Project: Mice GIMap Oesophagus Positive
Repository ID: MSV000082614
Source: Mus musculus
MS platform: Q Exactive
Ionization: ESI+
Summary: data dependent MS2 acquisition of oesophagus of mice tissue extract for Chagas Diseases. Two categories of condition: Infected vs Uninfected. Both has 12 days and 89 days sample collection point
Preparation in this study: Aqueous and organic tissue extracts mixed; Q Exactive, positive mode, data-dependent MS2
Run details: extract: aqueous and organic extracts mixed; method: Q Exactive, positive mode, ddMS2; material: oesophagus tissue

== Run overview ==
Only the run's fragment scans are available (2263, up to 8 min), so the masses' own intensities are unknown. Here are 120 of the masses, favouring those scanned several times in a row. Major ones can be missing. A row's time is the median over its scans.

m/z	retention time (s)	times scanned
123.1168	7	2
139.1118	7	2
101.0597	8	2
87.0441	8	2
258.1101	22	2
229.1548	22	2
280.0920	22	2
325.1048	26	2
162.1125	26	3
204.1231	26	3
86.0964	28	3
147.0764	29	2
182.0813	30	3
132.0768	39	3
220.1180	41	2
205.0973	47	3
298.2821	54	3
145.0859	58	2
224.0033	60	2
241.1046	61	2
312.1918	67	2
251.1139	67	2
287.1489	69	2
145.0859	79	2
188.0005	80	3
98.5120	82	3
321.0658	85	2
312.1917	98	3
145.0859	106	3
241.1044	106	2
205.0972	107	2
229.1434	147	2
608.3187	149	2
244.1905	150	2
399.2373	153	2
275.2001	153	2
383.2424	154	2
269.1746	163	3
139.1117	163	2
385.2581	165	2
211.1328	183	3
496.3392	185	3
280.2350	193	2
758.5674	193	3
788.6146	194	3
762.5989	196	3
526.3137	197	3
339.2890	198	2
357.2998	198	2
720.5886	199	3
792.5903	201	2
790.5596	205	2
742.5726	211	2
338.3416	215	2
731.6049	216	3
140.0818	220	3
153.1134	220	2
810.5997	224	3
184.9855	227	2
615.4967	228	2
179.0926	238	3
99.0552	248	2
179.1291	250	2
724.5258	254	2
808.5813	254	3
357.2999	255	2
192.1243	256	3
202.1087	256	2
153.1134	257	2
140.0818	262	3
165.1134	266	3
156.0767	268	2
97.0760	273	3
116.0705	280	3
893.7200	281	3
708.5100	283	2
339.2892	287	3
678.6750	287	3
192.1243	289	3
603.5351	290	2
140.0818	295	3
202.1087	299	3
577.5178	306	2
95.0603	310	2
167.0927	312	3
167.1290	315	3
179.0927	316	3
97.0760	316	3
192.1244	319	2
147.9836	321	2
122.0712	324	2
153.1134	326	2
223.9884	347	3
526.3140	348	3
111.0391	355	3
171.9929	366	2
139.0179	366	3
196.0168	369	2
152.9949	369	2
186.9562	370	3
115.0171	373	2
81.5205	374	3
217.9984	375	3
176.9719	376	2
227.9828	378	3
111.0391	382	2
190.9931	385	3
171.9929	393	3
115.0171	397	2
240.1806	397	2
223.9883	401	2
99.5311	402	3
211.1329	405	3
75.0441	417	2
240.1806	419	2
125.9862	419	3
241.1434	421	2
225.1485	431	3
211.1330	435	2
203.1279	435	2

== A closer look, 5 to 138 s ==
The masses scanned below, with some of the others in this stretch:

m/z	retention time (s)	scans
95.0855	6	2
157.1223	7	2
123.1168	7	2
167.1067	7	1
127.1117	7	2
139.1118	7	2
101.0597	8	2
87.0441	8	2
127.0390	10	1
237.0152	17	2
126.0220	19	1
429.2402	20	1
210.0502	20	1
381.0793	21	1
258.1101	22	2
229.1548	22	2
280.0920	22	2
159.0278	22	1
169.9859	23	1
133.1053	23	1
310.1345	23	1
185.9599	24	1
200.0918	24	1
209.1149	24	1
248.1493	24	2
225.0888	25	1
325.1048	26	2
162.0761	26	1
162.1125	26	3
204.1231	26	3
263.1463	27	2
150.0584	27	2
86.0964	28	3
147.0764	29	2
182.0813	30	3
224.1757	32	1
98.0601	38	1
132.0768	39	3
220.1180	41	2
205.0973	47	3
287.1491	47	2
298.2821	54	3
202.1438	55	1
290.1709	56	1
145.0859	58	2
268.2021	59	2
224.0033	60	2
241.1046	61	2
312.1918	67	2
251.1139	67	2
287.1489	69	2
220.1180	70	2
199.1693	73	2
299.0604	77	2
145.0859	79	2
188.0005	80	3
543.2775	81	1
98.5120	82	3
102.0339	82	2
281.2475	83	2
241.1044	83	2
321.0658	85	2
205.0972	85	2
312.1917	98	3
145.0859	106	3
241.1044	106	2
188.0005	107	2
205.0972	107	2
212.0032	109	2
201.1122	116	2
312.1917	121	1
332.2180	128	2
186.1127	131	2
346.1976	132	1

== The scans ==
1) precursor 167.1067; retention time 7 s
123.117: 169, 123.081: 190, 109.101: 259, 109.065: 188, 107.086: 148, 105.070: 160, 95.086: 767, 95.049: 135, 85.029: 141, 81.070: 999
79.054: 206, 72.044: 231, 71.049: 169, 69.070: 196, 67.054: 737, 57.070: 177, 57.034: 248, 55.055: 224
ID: Composition C10H15O2+; not identified further.
Fragment ions:
- 123.117: C9H15+ loss of CO2
- 123.081: C8H11O+ loss of C2H4O
- 109.101: C8H13+ loss of C2H2O2
- 109.065: C7H9O+ loss of C3H6O
- 107.086: C8H11+ loss of C2H4O2
- 105.070: C8H9+ loss of C2H6O2
- 95.086: C7H11+ loss of C3H4O2
- 95.049: C6H7O+ loss of C4H8O
- 85.029: C4H5O2+ loss of C6H10
- 81.070: C6H9+ loss of C4H6O2
- 79.054: C6H7+ loss of C4H8O2
- 71.049: C4H7O+ loss of C6H8O
- 69.070: C5H9+ loss of C5H6O2
- 67.054: C5H7+
- 57.070: C4H9+
- 57.034: C3H5O+
- 55.055: C4H7+

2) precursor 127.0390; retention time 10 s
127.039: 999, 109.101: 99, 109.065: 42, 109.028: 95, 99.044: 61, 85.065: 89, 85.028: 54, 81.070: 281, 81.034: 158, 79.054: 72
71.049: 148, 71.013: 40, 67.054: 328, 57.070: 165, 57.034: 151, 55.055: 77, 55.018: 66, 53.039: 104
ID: Composition C6H7O3+; not identified further.
Fragment ions:
- 127.039: C6H7O3+ (precursor)
- 109.028: C6H5O2+ loss of H2O
- 99.044: C5H7O2+ loss of CO
- 85.028: C4H5O2+ loss of C2H2O
- 81.034: C5H5O+ loss of CH2O2
- 71.049: C4H7O+ loss of C2O2
- 71.013: C3H3O2+ loss of C3H4O
- 57.034: C3H5O+ loss of C3H2O2
- 55.055: C4H7+ loss of C2O3
- 55.018: C3H3O+ loss of C3H4O2
- 53.039: C4H5+ loss of C2H2O3

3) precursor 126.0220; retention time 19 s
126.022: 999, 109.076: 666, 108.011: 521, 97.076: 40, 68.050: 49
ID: Best structure, with high confidence: Taurine, NCCS(=O)(=O)O (C2H7NO3S, [M+H]+).

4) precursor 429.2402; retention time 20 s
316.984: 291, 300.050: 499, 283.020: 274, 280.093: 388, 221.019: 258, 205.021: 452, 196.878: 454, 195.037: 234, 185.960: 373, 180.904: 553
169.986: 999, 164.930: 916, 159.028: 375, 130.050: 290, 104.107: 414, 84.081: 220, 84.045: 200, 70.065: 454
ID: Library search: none. Formula: undetermined. Small ions: 130.050 C5H8NO3+, 104.107 C5H14NO+, 84.081 C5H10N+, 84.045 C4H6NO+, 70.065 C4H8N+.

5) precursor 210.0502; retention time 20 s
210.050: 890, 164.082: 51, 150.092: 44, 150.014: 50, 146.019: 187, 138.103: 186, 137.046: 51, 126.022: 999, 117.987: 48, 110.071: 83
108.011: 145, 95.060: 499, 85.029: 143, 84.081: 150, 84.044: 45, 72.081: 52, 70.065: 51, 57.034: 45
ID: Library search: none. Formula: undetermined. Small ions: 137.046 C5H5N4O+, 110.071 C5H8N3+, 95.060 C5H7N2+, 85.029 C4H5O2+.

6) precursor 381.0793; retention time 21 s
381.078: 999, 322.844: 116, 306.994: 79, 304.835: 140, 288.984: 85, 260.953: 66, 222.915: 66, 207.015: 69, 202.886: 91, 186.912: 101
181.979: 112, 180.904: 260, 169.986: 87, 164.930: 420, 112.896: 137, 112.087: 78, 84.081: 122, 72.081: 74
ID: Reads as inorganic or metal-containing ion. A better scan would help confirm this.

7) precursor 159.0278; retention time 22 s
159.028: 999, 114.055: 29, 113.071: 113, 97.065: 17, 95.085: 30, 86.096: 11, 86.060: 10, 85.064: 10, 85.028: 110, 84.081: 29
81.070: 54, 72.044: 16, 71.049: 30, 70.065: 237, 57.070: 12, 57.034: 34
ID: Ion formula probably C5H4N4NaO+. Possibly formed in the source.

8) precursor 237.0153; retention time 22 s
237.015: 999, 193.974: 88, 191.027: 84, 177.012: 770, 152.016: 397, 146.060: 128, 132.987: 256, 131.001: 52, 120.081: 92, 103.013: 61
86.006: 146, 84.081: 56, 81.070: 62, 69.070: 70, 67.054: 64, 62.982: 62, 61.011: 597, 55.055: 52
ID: [M+H]+ of C10H8N2OS2; best candidate, uncertain: 2-(4,5-dihydro-1,3-thiazol-2-yl)-1,3-benzothiazol-6-ol, Oc1ccc2nc(C3=NCCS3)sc2c1.
Ranked candidates for C10H8N2OS2 [M+H]+:
- 2-(4,5-dihydro-1,3-thiazol-2-yl)-1,3-benzothiazol-6-ol, Oc1ccc2nc(C3=NCCS3)sc2c1: 0.50
- 2-(4,5-dihydro-1,3-thiazol-2-yl)-1,2-benzothiazol-3-one, O=c1c2ccccc2sn1C1=NCCS1: 0.04
- 2-(4,5-dihydro-1,3-thiazol-2-yl)-1,3-benzothiazol-4-ol, Oc1cccc2sc(C3=NCCS3)nc12: 0.04
- something else: 0.42
Fragment ions:
- 237.015: C10H9N2OS2+ (precursor)
- 191.027: C9H7N2OS+ loss of CH2S
- 177.012: C8H5N2OS+ loss of C2H4S
- 152.016: C7H6NOS+ loss of C3H3NS
- 146.060: C9H8NO+ loss of CHNS2
- 86.006: C3H4NS+
- 61.011: C2H5S+

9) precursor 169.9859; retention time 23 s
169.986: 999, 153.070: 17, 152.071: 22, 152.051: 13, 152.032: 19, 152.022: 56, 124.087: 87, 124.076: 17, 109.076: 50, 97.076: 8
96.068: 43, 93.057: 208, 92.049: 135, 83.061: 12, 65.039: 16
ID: Appears at about the same time as scan 3, and together they fit one molecule, C2H7NO3S, as [M+H]+ there and [M+2Na-H]+ here. Going by this scan only: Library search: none. Formula: undetermined.

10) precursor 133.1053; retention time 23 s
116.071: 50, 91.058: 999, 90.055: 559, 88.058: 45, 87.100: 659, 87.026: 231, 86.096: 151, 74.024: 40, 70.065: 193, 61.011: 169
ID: Composition C6H14NO2+; not identified further. The selected precursor is its M+1 isotope peak.

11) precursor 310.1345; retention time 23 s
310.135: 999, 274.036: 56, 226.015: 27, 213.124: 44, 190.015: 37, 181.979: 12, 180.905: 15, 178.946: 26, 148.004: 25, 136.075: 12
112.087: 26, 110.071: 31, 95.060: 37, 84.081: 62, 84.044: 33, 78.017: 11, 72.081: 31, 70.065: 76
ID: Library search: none. Formula: undetermined. Small ions: 112.087 C5H10N3+, 110.071 C5H8N3+, 95.060 C5H7N2+, 84.081 C5H10N+, 84.044 C4H6NO+, 72.081 C4H10N+, 70.065 C4H8N+.

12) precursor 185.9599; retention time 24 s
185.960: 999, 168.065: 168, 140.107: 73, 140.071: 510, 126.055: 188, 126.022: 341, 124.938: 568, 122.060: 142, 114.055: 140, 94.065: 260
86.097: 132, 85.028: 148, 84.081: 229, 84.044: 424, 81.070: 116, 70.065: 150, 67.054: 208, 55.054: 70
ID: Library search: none. Formula: undetermined.

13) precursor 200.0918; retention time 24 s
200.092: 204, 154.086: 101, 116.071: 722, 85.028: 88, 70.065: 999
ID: C9H14NO4+; most likely C9H13NO4 as [M+H]+. No structure assigned.
Ranked candidates for C9H13NO4 [M+H]+:
- 1-(3-oxobutanoyl)pyrrolidine-2-carboxylic acid, CC(=O)CC(=O)N1CCCC1C(=O)O (in silico): 0.14
- 1-(4-oxobutanoyl)pyrrolidine-2-carboxylic acid, O=CCCC(=O)N1CCCC1C(=O)O: 0.06
- (2-oxo-2-pyrrolidin-2-ylacetyl) propanoate, CCC(=O)OC(=O)C(=O)C1CCCN1: 0.06
- something else: 0.74
Fragment ions:
- 200.092: C9H14NO4+ (precursor)
- 154.086: C8H12NO2+ loss of CH2O2
- 116.071: C5H10NO2+ loss of C4H4O2
- 85.028: C4H5O2+
- 70.065: C4H8N+

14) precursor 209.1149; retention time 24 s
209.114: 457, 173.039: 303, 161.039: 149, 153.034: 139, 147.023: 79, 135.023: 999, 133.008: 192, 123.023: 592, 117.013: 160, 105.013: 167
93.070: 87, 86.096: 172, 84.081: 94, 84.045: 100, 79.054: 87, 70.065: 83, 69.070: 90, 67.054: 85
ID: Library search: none. Formula: undetermined. Small ions: 86.096 C5H12N+, 84.081 C5H10N+, 70.065 C4H8N+, 69.070 C5H9+, 67.054 C5H7+.

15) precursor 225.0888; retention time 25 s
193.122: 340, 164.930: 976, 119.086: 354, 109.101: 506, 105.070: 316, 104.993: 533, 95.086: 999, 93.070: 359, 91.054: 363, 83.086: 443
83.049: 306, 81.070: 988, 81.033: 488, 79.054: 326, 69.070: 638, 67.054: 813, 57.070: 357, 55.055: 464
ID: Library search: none. Formula: undetermined. Small ions: 119.086 C9H11+, 105.070 C8H9+, 95.086 C7H11+, 93.070 C7H9+, 91.054 C7H7+, 83.086 C6H11+, 83.049 C5H7O+, 81.070 C6H9+, 81.033 C5H5O+, 79.054 C6H7+, 69.070 C5H9+, 67.054 C5H7+, 57.070 C4H9+, 55.055 C4H7+.

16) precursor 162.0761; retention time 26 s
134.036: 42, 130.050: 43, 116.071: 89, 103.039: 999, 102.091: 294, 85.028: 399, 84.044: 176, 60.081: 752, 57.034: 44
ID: [M+H]+ of C6H11NO4; best candidate, uncertain: Glutamic acid gamma methyl ester, COC(=O)CCC(N)C(=O)O.
Ranked candidates for C6H11NO4 [M+H]+:
- Glutamic acid gamma methyl ester, COC(=O)CCC(N)C(=O)O: 0.67
- methyl glutamate, COC(=O)C(N)CCC(=O)O: 0.03
- something else: 0.30
Fragment ions:
- 130.050: C5H8NO3+ loss of CH4O
- 116.071: C5H10NO2+ loss of CH2O2
- 103.039: C4H7O3+ loss of C2H5NO
- 85.028: C4H5O2+ loss of C2H7NO2
- 84.044: C4H6NO+ loss of C2H6O3
- 60.081: C3H10N+
- 57.034: C3H5O+

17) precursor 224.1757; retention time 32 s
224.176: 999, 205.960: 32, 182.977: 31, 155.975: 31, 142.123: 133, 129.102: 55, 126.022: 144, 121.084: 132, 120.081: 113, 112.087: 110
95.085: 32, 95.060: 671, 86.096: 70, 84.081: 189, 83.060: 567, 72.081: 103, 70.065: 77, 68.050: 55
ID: C12H22N3O+; most likely C12H21N3O as [M+H]+. No structure assigned.
Fragment ions:
- 224.176: C12H22N3O+ (precursor)
- 142.123: C8H16NO+ loss of C4H6N2
- 129.102: C6H13N2O+ loss of C6H9N
- 120.081: C8H10N+
- 112.087: C5H10N3+
- 95.085: C7H11+
- 95.060: C5H7N2+
- 86.096: C5H12N+
- 84.081: C5H10N+
- 83.060: C4H7N2+
- 72.081: C4H10N+
- 70.065: C4H8N+
- 68.050: C4H6N+

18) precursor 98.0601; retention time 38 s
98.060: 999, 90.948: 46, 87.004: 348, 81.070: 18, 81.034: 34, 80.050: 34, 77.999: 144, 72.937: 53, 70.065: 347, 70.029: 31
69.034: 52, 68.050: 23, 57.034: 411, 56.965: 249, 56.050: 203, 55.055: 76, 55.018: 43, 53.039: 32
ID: Composition C5H8NO+; not identified further.
Fragment ions:
- 98.060: C5H8NO+ (precursor)
- 81.034: C5H5O+ loss of NH3
- 80.050: C5H6N+ loss of H2O
- 70.065: C4H8N+ loss of CO
- 70.029: C3H4NO+ loss of C2H4
- 69.034: C4H5O+ loss of CH3N
- 68.050: C4H6N+ loss of CH2O
- 57.034: C3H5O+ loss of C2H3N
- 56.050: C3H6N+ loss of C2H2O
- 55.055: C4H7+ loss of HNCO
- 55.018: C3H3O+ loss of C2H5N
- 53.039: C4H5+ loss of CH3NO

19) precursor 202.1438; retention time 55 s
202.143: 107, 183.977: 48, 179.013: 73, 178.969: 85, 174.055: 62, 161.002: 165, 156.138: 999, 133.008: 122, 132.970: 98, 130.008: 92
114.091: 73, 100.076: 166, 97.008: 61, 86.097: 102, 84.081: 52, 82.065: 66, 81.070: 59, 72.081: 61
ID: Composition C10H20NO3+; not identified further.
Fragment ions:
- 202.143: C10H20NO3+ (precursor)
- 156.138: C9H18NO+ loss of CH2O2
- 114.091: C6H12NO+ loss of C4H8O2
- 100.076: C5H10NO+
- 86.097: C5H12N+
- 84.081: C5H10N+
- 82.065: C5H8N+
- 81.070: C6H9+
- 72.081: C4H10N+

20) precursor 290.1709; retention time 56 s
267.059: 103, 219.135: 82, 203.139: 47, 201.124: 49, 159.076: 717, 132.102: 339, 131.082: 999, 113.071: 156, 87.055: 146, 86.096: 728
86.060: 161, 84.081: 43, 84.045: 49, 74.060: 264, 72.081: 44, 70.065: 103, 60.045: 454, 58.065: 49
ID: C12H24N3O5+; most likely C12H23N3O5 as [M+H]+. No structure assigned.
Ranked candidates for C12H23N3O5 [M+H]+:
- Gly-Thr-Leu, CC(C)CC(NC(=O)C(NC(=O)CN)C(C)O)C(=O)O: 0.15
- Gly-Thr-Ile, CCC(C)C(NC(=O)C(NC(=O)CN)C(C)O)C(=O)O: 0.03
- something else: 0.82
Fragment ions:
- 219.135: C9H19N2O4+ loss of C3H5NO
- 203.139: C9H19N2O3+ loss of C3H5NO2
- 201.124: C9H17N2O3+ loss of C3H7NO2
- 159.076: C6H11N2O3+
- 132.102: C6H14NO2+
- 131.082: C5H11N2O2+
- 113.071: C5H9N2O+
- 87.055: C3H7N2O+
- 86.096: C5H12N+
- 86.060: C4H8NO+
- 84.081: C5H10N+
- 84.045: C4H6NO+
- 74.060: C3H8NO+
- 72.081: C4H10N+
- 70.065: C4H8N+
- 60.045: C2H6NO+
- 58.065: C3H8N+

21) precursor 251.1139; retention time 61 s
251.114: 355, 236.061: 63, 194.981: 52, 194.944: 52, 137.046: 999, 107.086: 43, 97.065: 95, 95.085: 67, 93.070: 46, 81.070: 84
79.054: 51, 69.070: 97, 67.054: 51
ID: C11H15N4O3+; most likely C11H14N4O3 as [M+H]+. No structure assigned.
Fragment ions:
- 251.114: C11H15N4O3+ (precursor)
- 137.046: C5H5N4O+
- 107.086: C8H11+
- 97.065: C6H9O+
- 95.085: C7H11+
- 93.070: C7H9+
- 81.070: C6H9+
- 79.054: C6H7+
- 69.070: C5H9+
- 67.054: C5H7+

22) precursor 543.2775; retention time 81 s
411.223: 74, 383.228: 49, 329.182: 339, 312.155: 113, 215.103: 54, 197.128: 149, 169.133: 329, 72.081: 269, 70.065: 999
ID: C23H39N6O9+; most likely C23H38N6O9 as [M+H]+. No structure assigned.
Ranked candidates for C23H38N6O9 [M+H]+:
- CC(C)C(N)C(=O)NC(CC(=O)O)C(=O)N1CCCC1C(=O)NC(C(=O)NC(CC(N)=O)C(=O)O)C(C)C (in silico): 0.20
- something else: 0.80
Fragment ions:
- 411.223: C19H31N4O6+
- 312.155: C14H22N3O5+
- 215.103: C9H15N2O4+
- 197.128: C10H17N2O2+
- 169.133: C9H17N2O+
- 72.081: C4H10N+
- 70.065: C4H8N+

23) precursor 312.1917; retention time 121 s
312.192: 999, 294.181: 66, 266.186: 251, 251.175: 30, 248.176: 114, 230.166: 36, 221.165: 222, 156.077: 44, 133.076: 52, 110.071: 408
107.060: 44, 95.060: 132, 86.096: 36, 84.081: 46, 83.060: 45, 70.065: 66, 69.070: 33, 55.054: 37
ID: C15H26N3O4+; most likely C15H25N3O4 as [M+H]+. No structure assigned.
Ranked candidates for C15H25N3O4 [M+H]+:
- CCCCCC1OC(O)CC1n1cnc(CC(N)C(=O)O)c1: 0.29
- O=C(CCCCCCCCO)NC(Cc1cnc[nH]1)C(=O)O (in silico): 0.04
- something else: 0.67
Fragment ions:
- 312.192: C15H26N3O4+ (precursor)
- 294.181: C15H24N3O3+ loss of H2O
- 266.186: C14H24N3O2+ loss of CH2O2
- 251.175: C14H23N2O2+ loss of CH3NO2
- 248.176: C14H22N3O+ loss of CH2O2 + H2O
- 230.166: C14H20N3+
- 221.165: C13H21N2O+ loss of C2H5NO3
- 156.077: C6H10N3O2+
- 133.076: C8H9N2+
- 110.071: C5H8N3+
- 107.060: C6H7N2+
- 95.060: C5H7N2+
- 86.096: C5H12N+
- 84.081: C5H10N+
- 83.060: C4H7N2+
- 70.065: C4H8N+
- 69.070: C5H9+
- 55.054: C4H7+

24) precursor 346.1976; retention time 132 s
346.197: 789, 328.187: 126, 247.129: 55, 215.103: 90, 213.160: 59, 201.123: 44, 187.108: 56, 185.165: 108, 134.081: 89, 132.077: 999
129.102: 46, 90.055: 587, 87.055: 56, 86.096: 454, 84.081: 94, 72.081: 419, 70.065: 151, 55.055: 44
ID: C15H28N3O6+; most likely C15H27N3O6 as [M+H]+. No structure assigned. A better scan would help confirm this.
Ranked candidates for C15H27N3O6 [M+H]+:
- Val-Asp-Ile, CCC(C)C(NC(=O)C(CC(=O)O)NC(=O)C(N)C(C)C)C(=O)O: 0.07
- Val-Asp-Leu, CC(C)CC(NC(=O)C(CC(=O)O)NC(=O)C(N)C(C)C)C(=O)O: 0.05
- something else: 0.88
Fragment ions:
- 346.197: C15H28N3O6+ (precursor)
- 328.187: C15H26N3O5+ loss of H2O
- 247.129: C10H19N2O5+ loss of C5H9NO
- 215.103: C9H15N2O4+
- 213.160: C11H21N2O2+
- 201.123: C9H17N2O3+
- 187.108: C8H15N2O3+
- 185.165: C10H21N2O+
- 132.077: C4H10N3O2+
- 129.102: C6H13N2O+
- 90.055: C3H8NO2+
- 87.055: C3H7N2O+
- 86.096: C5H12N+
- 84.081: C5H10N+
- 72.081: C4H10N+
- 70.065: C4H8N+
- 55.055: C4H7+

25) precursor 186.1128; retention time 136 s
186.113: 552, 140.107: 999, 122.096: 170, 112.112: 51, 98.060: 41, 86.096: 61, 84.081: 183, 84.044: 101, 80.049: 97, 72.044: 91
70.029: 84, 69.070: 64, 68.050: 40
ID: Level 3: related to the [M+H]+ ion of 2-methyl-2-(piperidin-1-yl)propanoic acid, CC(C)(C(=O)O)N1CCCCC1, with +O -H2 (+13.9793 Da). Ion C9H16NO3+, neutral C9H15NO3. Treat the relationship as a lead only.
Fragment ions:
- 186.113: C9H16NO3+ (precursor)
- 140.107: C8H14NO+ loss of CH2O2
- 98.060: C5H8NO+ loss of C4H8O2
- 86.096: C5H12N+
- 84.081: C5H10N+
- 84.044: C4H6NO+
- 72.044: C3H6NO+
- 70.029: C3H4NO+
- 69.070: C5H9+

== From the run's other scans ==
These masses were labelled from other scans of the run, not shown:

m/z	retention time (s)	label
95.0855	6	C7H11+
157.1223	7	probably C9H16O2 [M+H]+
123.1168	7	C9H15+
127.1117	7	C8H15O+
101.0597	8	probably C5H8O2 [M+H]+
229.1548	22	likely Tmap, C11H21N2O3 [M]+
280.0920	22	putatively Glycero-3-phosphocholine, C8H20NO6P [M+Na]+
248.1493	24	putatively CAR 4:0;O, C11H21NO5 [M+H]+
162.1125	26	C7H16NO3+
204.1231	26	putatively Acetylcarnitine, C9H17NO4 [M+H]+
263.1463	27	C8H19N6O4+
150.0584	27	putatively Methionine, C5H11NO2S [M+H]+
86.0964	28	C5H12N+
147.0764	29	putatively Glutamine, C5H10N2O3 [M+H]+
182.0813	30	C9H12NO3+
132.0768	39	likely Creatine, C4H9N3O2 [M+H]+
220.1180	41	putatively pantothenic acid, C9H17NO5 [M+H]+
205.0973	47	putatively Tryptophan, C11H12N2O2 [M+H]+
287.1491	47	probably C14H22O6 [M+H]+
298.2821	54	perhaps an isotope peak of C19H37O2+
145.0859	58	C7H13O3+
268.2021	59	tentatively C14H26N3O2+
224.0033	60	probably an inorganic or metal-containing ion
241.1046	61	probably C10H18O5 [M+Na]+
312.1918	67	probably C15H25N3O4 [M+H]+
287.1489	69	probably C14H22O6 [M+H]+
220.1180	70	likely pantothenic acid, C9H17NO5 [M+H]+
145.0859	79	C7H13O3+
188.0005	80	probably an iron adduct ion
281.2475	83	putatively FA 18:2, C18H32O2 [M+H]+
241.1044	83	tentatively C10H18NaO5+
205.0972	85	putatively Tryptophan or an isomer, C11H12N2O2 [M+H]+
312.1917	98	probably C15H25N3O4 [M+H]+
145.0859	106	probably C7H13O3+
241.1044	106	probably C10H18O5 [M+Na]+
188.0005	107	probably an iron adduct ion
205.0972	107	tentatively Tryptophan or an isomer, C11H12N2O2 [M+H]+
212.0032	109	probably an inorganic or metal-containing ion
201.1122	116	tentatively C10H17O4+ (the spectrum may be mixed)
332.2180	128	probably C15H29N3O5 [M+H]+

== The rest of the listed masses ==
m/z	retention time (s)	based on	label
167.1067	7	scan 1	C10H15O2+
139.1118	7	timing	probably [M+H-H2O]+ of the molecule that gives 157.1223 (C9H16O2)
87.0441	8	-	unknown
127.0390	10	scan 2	C6H7O3+
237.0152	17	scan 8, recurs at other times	tentatively 2-(4,5-dihydro-1,3-thiazol-2-yl)-1,3-benzothiazol-6-ol, C10H8N2OS2 [M+H]+ (perhaps background, or a peak's tail)
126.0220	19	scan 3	likely Taurine, C2H7NO3S [M+H]+
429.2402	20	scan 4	unknown
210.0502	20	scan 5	unknown
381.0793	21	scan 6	probably an inorganic or metal-containing ion
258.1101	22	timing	probably [M+H]+ of the molecule that gives 280.0920 (putatively Glycero-3-phosphocholine)
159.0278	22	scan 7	tentatively C5H4N4NaO+
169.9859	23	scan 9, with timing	probably [M+2Na-H]+ of the molecule that gives 126.0220 (likely Taurine)
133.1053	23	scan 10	perhaps an isotope peak of C6H14NO2+
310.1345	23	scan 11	unknown
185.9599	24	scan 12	unknown
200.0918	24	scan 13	probably C9H13NO4 [M+H]+
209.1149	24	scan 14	unknown
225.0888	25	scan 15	unknown
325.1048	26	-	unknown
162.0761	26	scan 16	tentatively Glutamic acid gamma methyl ester, C6H11NO4 [M+H]+
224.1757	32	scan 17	probably C12H21N3O [M+H]+
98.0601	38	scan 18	C5H8NO+
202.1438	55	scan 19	C10H20NO3+
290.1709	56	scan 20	probably C12H23N3O5 [M+H]+
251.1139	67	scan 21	probably C11H14N4O3 [M+H]+
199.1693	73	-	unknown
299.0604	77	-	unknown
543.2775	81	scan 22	probably C23H38N6O9 [M+H]+
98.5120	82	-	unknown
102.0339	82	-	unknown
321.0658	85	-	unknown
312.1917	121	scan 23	probably C15H25N3O4 [M+H]+
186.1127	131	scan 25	probably C9H15NO3 [M+H]+
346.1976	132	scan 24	probably C15H27N3O6 [M+H]+

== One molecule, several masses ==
- At 7 s, 2 masses probably come from one molecule, C9H16O2: 157.1223 [M+H]+ and 139.1118 [M+H-H2O]+.
- At 19 s, 2 masses probably come from one molecule, likely Taurine (C2H7NO3S): 126.0220 [M+H]+ and 169.9859 [M+2Na-H]+.
- At 22 s, 2 masses probably come from one molecule, putatively Glycero-3-phosphocholine (C8H20NO6P): 280.0920 [M+Na]+ and 258.1101 [M+H]+.